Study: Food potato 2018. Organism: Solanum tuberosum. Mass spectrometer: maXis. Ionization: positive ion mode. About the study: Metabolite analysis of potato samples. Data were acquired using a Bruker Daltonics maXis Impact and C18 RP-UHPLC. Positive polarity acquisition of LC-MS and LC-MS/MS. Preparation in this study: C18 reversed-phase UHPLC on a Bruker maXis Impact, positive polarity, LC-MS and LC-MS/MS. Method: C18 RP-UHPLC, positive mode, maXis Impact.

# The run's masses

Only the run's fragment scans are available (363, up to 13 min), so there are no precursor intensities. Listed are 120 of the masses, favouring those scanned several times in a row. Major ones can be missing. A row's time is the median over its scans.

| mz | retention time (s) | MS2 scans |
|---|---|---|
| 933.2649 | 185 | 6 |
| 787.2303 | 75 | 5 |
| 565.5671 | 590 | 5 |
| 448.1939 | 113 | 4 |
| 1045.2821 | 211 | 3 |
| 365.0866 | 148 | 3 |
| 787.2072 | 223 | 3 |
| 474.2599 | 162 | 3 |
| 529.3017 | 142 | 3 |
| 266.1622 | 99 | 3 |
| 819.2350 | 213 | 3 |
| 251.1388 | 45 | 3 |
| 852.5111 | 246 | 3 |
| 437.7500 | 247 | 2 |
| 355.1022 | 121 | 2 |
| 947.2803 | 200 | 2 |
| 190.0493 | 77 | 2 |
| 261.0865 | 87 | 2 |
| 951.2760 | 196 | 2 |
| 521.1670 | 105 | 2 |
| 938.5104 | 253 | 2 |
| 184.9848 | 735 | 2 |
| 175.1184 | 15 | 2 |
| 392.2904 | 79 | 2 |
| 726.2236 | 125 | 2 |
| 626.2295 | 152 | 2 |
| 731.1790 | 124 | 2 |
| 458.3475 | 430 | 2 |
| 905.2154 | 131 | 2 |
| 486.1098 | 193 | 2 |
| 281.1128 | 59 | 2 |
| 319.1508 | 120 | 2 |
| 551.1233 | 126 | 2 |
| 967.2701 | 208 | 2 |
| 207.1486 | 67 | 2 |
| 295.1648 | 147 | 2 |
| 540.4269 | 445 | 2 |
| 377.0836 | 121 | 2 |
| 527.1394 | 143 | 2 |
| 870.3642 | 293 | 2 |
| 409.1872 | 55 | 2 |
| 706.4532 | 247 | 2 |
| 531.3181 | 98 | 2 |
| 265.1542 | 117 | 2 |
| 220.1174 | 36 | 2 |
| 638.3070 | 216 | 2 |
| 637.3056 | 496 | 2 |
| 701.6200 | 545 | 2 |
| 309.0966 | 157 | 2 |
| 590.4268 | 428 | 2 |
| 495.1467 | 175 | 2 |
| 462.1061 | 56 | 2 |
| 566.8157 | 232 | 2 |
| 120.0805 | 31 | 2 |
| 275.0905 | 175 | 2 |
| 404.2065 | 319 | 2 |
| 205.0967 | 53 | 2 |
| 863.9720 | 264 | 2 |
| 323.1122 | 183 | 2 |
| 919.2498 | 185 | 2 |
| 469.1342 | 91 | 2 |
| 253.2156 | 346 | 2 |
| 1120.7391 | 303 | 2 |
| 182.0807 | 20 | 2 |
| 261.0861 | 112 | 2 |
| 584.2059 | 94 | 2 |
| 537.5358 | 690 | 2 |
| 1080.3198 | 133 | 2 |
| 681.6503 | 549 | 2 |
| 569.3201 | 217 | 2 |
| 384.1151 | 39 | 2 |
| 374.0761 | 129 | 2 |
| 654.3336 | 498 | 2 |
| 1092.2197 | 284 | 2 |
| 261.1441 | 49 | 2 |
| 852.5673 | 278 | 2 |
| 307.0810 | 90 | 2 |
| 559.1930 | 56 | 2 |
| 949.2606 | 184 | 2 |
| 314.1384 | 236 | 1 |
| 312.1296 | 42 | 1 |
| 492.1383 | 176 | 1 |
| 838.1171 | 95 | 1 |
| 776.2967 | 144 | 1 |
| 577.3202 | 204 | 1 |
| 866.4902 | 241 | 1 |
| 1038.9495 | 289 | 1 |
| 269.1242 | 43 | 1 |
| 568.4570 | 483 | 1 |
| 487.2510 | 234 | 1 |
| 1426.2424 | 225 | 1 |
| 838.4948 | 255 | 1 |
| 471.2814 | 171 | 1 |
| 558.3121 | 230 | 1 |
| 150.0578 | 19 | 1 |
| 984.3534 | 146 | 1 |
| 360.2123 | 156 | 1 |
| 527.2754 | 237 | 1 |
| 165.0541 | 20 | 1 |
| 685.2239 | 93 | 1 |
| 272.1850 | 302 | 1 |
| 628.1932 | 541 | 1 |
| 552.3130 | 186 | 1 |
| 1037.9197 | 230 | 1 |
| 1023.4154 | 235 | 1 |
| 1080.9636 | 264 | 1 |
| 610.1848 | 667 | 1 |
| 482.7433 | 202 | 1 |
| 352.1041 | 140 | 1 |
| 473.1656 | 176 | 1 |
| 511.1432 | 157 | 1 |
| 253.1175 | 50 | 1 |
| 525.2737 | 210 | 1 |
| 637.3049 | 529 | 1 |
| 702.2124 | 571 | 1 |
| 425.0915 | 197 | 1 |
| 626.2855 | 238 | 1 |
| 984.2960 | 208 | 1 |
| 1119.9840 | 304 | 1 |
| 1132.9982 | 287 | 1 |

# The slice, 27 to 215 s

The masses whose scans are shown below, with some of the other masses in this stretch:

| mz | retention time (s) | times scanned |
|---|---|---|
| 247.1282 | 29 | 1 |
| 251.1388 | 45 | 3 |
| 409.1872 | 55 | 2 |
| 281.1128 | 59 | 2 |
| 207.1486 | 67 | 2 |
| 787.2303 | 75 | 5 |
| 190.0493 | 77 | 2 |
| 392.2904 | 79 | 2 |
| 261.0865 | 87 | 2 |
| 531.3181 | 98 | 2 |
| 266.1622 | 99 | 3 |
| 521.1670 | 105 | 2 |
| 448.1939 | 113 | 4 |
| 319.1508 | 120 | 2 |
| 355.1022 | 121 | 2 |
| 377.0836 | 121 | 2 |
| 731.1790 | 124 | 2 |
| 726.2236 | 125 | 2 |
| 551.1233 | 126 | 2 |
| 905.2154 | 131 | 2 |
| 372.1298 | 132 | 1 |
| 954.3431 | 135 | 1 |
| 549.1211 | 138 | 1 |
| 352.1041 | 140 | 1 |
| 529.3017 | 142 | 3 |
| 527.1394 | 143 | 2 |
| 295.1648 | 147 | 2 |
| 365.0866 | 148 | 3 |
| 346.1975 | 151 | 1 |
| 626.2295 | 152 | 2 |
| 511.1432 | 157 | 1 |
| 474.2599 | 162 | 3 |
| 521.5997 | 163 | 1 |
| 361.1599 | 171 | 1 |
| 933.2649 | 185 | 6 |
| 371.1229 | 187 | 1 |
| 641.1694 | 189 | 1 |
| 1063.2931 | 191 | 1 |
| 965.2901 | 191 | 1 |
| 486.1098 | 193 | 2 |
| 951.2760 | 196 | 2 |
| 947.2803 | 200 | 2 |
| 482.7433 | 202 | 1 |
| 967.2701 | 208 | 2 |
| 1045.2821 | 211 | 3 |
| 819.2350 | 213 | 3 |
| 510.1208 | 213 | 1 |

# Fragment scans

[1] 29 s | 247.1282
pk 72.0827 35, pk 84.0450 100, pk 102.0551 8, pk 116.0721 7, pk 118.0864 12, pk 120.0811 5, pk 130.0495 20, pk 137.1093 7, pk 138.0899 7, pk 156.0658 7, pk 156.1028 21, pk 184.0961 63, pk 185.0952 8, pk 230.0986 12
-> [M+H]+ of C10H18N2O5; best candidate, uncertain: gamma-glutamylvaline, CC(C)C(NC(=O)CCC(N)C(=O)O)C(=O)O. (p = 0.56). Likely class: Carboxylic acids and derivatives.
Peak assignments:
  84.0450 C4H6NO+
  102.0551 C4H8NO2+
  118.0864 C5H12NO2+
  120.0811 C8H10N+
  130.0495 C5H8NO3+
  138.0899 C8H12NO+
  156.0658 C7H10NO3+ loss of C3H9NO2
  184.0961 C9H14NO3+ loss of CH5NO2
Chance of each structure for C10H18N2O5 [M+H]+:
  gamma-glutamylvaline, CC(C)C(NC(=O)CCC(N)C(=O)O)C(=O)O, p=0.56
  2-amino-5-[[(1S)-1-carboxybutyl]amino]-5-oxopentanoic acid, CCCC(NC(=O)CCC(N)C(=O)O)C(=O)O, p=0.04
  H-glu-val-oh, CC(C)C(NC(=O)C(N)CCC(=O)O)C(=O)O, p=0.03
  none of these, p=0.37

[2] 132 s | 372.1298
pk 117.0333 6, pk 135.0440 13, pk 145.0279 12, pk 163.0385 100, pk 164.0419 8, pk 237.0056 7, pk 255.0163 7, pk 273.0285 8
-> Likely Chlorogenic Acid, O=C(C=Cc1ccc(O)c(O)c1)OC1CC(O)(C(=O)O)CC(O)C1O or a close isomer (C16H18O9, [M+NH4]+). Another ion of the same compound would help confirm this. (p = 0.73).
Peak assignments:
  117.0333 C8H5O+
  135.0440 C8H7O2+
  145.0279 C9H5O2+
  163.0385 C9H7O3+

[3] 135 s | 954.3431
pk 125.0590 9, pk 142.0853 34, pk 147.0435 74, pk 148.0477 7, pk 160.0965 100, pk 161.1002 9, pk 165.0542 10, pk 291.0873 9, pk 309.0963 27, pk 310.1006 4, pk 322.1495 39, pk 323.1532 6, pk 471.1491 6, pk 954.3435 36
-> Best ion formula, uncertain: C40H60NO25+. (p = 0.57).
Peak assignments:
  125.0590 C7H9O2+
  142.0853 C7H12NO2+
  147.0435 C9H7O2+
  160.0965 C7H14NO3+
  165.0542 C9H9O3+
  291.0873 C15H15O6+
  309.0963 C15H17O7+
  322.1495 C13H24NO8+
  471.1491 C21H27O12+
  954.3435 C40H60NO25+ precursor

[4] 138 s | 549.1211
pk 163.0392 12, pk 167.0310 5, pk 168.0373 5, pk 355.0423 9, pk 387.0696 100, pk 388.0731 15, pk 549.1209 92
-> Best ion formula, uncertain: C23H26NaO14+. (p = 0.59).
Peak assignments:
  163.0392 C9H7O3+
  167.0310 C6H8NaO4+
  355.0423 C16H12NaO8+
  549.1209 C23H26NaO14+ precursor

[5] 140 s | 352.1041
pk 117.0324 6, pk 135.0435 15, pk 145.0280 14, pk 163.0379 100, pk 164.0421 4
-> No confident match or formula.

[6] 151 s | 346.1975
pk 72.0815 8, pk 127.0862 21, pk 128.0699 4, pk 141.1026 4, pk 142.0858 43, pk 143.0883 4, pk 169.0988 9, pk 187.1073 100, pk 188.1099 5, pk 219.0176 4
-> [M+H]+ of C15H27N3O6; a weak lead is Asp-Val-Leu, CC(C)CC(NC(=O)C(NC(=O)C(N)CC(=O)O)C(C)C)C(=O)O or something close to it. (p = 0.51). Likely class: Polypeptides.
Peak assignments:
  72.0815 C4H10N+
  127.0862 C6H11N2O+
  128.0699 C6H10NO2+
  141.1026 C7H13N2O+
  142.0858 C7H12NO2+
  187.1073 C8H15N2O3+
Chance of each structure for C15H27N3O6 [M+H]+:
  Asp-Val-Leu, CC(C)CC(NC(=O)C(NC(=O)C(N)CC(=O)O)C(C)C)C(=O)O, p=0.18
  Asp-Val-Ile, CCC(C)C(NC(=O)C(NC(=O)C(N)CC(=O)O)C(C)C)C(=O)O, p=0.08
  none of these, p=0.74

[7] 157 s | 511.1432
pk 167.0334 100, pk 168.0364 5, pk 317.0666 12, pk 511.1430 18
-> Best ion formula, uncertain: C23H27O13+. (p = 0.56).
Peak assignments:
  167.0334 C8H7O4+
  317.0666 C16H13O7+
  511.1430 C23H27O13+ precursor
Chance of each structure for C23H26O13 [M+H]+:
  COc1cc(C2Oc3cc(O)cc(OC)c3C(=O)C2OC2OC(CO)C(O)C(O)C2O)cc(O)c1O, p=0.26
  COc1cc(C2(O)Oc3cc(O)cc(O)c3C=C2OC2OC(CO)C(O)C(O)C2O)cc(OC)c1O, p=0.05
  none of these, p=0.69

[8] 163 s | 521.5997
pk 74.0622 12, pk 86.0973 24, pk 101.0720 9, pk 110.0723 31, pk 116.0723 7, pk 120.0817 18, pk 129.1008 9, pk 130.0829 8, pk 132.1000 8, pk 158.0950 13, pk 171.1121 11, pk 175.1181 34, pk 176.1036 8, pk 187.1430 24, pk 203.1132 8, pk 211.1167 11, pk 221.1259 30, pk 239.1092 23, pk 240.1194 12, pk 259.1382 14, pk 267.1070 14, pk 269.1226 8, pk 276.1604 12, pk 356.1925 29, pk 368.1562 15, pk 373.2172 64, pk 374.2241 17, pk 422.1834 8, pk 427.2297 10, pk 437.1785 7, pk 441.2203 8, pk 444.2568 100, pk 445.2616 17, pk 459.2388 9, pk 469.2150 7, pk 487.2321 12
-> Fragments with one fitting formula: 120.0817 C8H10N+, 86.0973 C5H12N+.

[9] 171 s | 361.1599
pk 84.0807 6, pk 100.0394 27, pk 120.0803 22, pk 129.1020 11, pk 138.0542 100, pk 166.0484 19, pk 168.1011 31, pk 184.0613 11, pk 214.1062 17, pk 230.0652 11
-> Candidate ion formulas, none certain: C15H25N2O8+ 0.49. Fragments with one fitting formula: 120.0803 C8H10N+, 100.0394 C4H6NO2+, 84.0807 C5H10N+.

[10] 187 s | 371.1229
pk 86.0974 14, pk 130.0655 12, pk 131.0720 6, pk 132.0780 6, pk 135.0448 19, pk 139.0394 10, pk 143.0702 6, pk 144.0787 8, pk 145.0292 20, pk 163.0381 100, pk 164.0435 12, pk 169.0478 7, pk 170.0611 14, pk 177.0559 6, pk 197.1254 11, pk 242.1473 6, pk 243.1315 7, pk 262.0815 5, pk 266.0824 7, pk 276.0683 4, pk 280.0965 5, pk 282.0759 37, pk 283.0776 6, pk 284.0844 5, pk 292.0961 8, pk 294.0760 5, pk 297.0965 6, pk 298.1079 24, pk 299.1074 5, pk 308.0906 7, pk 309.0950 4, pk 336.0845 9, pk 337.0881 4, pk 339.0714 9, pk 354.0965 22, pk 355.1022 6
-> Best ion formula, uncertain: C19H19N2O6+. (p = 0.82).
Peak assignments:
  86.0974 C5H12N+
  130.0655 C9H8N+
  135.0448 C8H7O2+
  139.0394 C7H7O3+
  143.0702 C7H11O3+
  145.0292 C9H5O2+
  163.0381 C9H7O3+
  266.0824 C16H12NO3+
  280.0965 C17H14NO3+ loss of C2H5NO3
  282.0759 C16H12NO4+ loss of C3H7NO2
  292.0961 C18H14NO3+ loss of CH5NO3
  294.0760 C17H12NO4+ loss of C2H7NO2
  298.1079 C17H16NO4+ loss of C2H3NO2
  308.0906 C18H14NO4+ loss of CH5NO2
  336.0845 C19H14NO5+ loss of H2O + NH3
  354.0965 C19H16NO6+ loss of NH3
Chance of each structure for C19H15NO6 [M+NH4]+:
  O=C(O)Cc1c[nH]c2ccc(OC(=O)C=Cc3ccc(O)c(O)c3)cc12 (in silico), p=0.16
  none of these, p=0.84

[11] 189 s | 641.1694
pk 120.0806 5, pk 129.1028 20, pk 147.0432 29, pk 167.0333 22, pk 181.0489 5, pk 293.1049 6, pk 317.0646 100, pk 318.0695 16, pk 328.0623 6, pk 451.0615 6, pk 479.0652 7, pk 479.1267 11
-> Neutral losses: C12H20O10 to 317.0646. Fragments with one fitting formula: 129.1028 C6H13N2O+, 120.0806 C8H10N+.

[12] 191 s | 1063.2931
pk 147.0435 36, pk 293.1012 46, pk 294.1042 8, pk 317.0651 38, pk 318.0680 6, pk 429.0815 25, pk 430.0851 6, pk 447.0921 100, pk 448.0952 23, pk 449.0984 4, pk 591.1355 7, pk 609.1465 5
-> Best ion formula, uncertain: C48H55O27+. (p = 0.87). Likely class: Flavonoids.
Peak assignments:
  147.0435 C9H7O2+
  293.1012 C15H17O6+
  317.0651 C16H13O7+
  429.0815 C21H17O10+
  447.0921 C21H19O11+

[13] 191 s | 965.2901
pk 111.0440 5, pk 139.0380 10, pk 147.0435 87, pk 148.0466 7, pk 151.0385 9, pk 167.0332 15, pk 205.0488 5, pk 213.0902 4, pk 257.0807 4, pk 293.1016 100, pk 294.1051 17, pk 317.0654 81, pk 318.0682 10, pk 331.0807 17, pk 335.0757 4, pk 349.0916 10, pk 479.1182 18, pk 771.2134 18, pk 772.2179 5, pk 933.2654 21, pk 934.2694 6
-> Best ion formula, uncertain: C44H53O24+. (p = 0.53).
Peak assignments:
  111.0440 C6H7O2+
  139.0380 C7H7O3+
  147.0435 C9H7O2+
  151.0385 C8H7O3+
  167.0332 C8H7O4+
  205.0488 C11H9O4+
  213.0902 C14H13O2+
  257.0807 C15H13O4+
  293.1016 C15H17O6+
  317.0654 C16H13O7+
  331.0807 C17H15O7+
  335.0757 C16H15O8+
  349.0916 C17H17O8+
  479.1182 C22H23O12+
  933.2654 C43H49O23+ loss of CH4O

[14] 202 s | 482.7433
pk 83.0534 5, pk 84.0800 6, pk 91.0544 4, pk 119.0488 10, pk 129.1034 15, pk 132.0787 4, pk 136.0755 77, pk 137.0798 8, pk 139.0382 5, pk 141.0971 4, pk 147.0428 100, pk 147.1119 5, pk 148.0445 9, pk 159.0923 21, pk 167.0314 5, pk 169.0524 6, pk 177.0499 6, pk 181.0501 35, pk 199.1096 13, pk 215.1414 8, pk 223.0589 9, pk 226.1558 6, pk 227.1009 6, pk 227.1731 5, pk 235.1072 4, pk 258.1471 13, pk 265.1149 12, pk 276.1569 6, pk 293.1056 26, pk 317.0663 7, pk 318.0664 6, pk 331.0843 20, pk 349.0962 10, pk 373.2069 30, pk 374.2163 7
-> Fragments with one fitting formula: 147.1119 C6H15N2O2+, 84.0800 C5H10N+.

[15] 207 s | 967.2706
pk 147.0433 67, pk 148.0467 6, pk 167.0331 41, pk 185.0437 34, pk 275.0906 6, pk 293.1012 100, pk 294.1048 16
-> Best ion formula, uncertain: C43H51O25+. This spectrum alone may not be enough to confirm it. (p = 0.55).
Peak assignments:
  147.0433 C9H7O2+
  167.0331 C8H7O4+
  185.0437 C8H9O5+
  275.0906 C15H15O5+
  293.1012 C15H17O6+

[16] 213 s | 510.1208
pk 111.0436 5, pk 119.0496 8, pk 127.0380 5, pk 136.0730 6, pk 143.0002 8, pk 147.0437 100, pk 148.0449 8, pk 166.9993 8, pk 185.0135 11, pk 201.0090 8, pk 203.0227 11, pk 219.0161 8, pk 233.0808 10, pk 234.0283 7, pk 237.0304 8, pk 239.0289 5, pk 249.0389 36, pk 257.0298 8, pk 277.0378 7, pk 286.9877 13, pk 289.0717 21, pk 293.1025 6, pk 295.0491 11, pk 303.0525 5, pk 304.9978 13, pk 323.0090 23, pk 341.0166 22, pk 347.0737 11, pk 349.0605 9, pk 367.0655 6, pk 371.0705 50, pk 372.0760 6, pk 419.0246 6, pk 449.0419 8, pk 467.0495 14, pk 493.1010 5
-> Candidate ion formulas, none certain: C26H24NO8S+ 0.15.

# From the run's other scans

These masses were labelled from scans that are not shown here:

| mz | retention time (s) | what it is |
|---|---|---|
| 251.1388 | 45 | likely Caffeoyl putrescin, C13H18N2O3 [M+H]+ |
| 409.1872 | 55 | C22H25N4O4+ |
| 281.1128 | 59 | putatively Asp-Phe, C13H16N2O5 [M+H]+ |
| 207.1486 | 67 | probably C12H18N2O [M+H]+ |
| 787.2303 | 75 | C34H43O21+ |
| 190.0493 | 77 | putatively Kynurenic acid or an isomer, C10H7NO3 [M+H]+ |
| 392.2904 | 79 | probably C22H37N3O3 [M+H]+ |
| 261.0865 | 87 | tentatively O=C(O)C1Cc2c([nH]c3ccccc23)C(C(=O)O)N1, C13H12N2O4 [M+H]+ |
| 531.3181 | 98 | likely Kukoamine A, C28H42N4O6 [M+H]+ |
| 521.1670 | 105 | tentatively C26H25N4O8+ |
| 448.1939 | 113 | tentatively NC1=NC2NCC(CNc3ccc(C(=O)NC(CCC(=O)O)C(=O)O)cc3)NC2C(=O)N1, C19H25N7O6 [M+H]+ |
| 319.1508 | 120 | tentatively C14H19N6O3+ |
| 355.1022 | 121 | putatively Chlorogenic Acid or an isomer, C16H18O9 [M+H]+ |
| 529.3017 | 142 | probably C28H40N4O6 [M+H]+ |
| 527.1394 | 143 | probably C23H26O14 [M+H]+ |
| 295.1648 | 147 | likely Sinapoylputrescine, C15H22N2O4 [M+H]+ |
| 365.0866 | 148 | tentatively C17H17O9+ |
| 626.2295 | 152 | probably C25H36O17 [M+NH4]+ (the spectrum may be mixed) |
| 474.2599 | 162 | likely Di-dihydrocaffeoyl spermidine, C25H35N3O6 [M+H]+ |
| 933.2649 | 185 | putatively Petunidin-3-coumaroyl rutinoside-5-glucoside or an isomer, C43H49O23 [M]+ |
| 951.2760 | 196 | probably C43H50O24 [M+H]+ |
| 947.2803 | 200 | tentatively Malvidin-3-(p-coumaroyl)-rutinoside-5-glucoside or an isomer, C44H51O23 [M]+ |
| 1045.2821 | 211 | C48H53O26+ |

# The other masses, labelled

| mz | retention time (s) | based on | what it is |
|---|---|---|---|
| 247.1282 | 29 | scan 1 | tentatively gamma-glutamylvaline, C10H18N2O5 [M+H]+ |
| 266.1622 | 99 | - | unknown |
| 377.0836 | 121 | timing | probably [M+Na]+ of the molecule that gives 355.1022 (putatively Chlorogenic Acid or an isomer) |
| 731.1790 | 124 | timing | probably [2M+Na]+ of the molecule that gives 355.1022 (putatively Chlorogenic Acid or an isomer) |
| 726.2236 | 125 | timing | probably [2M+NH4]+ of the molecule that gives 355.1022 (putatively Chlorogenic Acid or an isomer) |
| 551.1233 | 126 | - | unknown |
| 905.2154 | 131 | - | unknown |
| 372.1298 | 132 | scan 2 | likely Chlorogenic Acid or an isomer, C16H18O9 [M+NH4]+ |
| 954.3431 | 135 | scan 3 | tentatively C40H60NO25+ |
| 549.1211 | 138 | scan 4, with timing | probably [M+Na]+ of the molecule that gives 527.1394 (C23H26O14) |
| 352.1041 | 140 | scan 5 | unknown |
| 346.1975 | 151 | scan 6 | tentatively Asp-Val-Leu or an isomer, C15H27N3O6 [M+H]+ |
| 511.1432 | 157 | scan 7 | tentatively C23H27O13+ |
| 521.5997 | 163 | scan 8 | unknown |
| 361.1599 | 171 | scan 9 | unknown |
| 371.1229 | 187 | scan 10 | tentatively C19H19N2O6+ |
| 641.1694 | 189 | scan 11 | unknown |
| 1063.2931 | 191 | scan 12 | tentatively C48H55O27+ |
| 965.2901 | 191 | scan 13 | tentatively C44H53O24+ |
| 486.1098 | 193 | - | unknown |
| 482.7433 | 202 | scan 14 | unknown |
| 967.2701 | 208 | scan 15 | tentatively C43H51O25+ |
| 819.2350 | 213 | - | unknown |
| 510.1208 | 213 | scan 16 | unknown |

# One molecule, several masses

- At 121 s, 4 masses probably come from one molecule, putatively Chlorogenic Acid or an isomer (C16H18O9): 355.1022 [M+H]+, 377.0836 [M+Na]+, 731.1790 [2M+Na]+ and 726.2236 [2M+NH4]+.
- At 143 s, 2 masses probably come from one molecule, C23H26O14: 527.1394 [M+H]+ and 549.1211 [M+Na]+.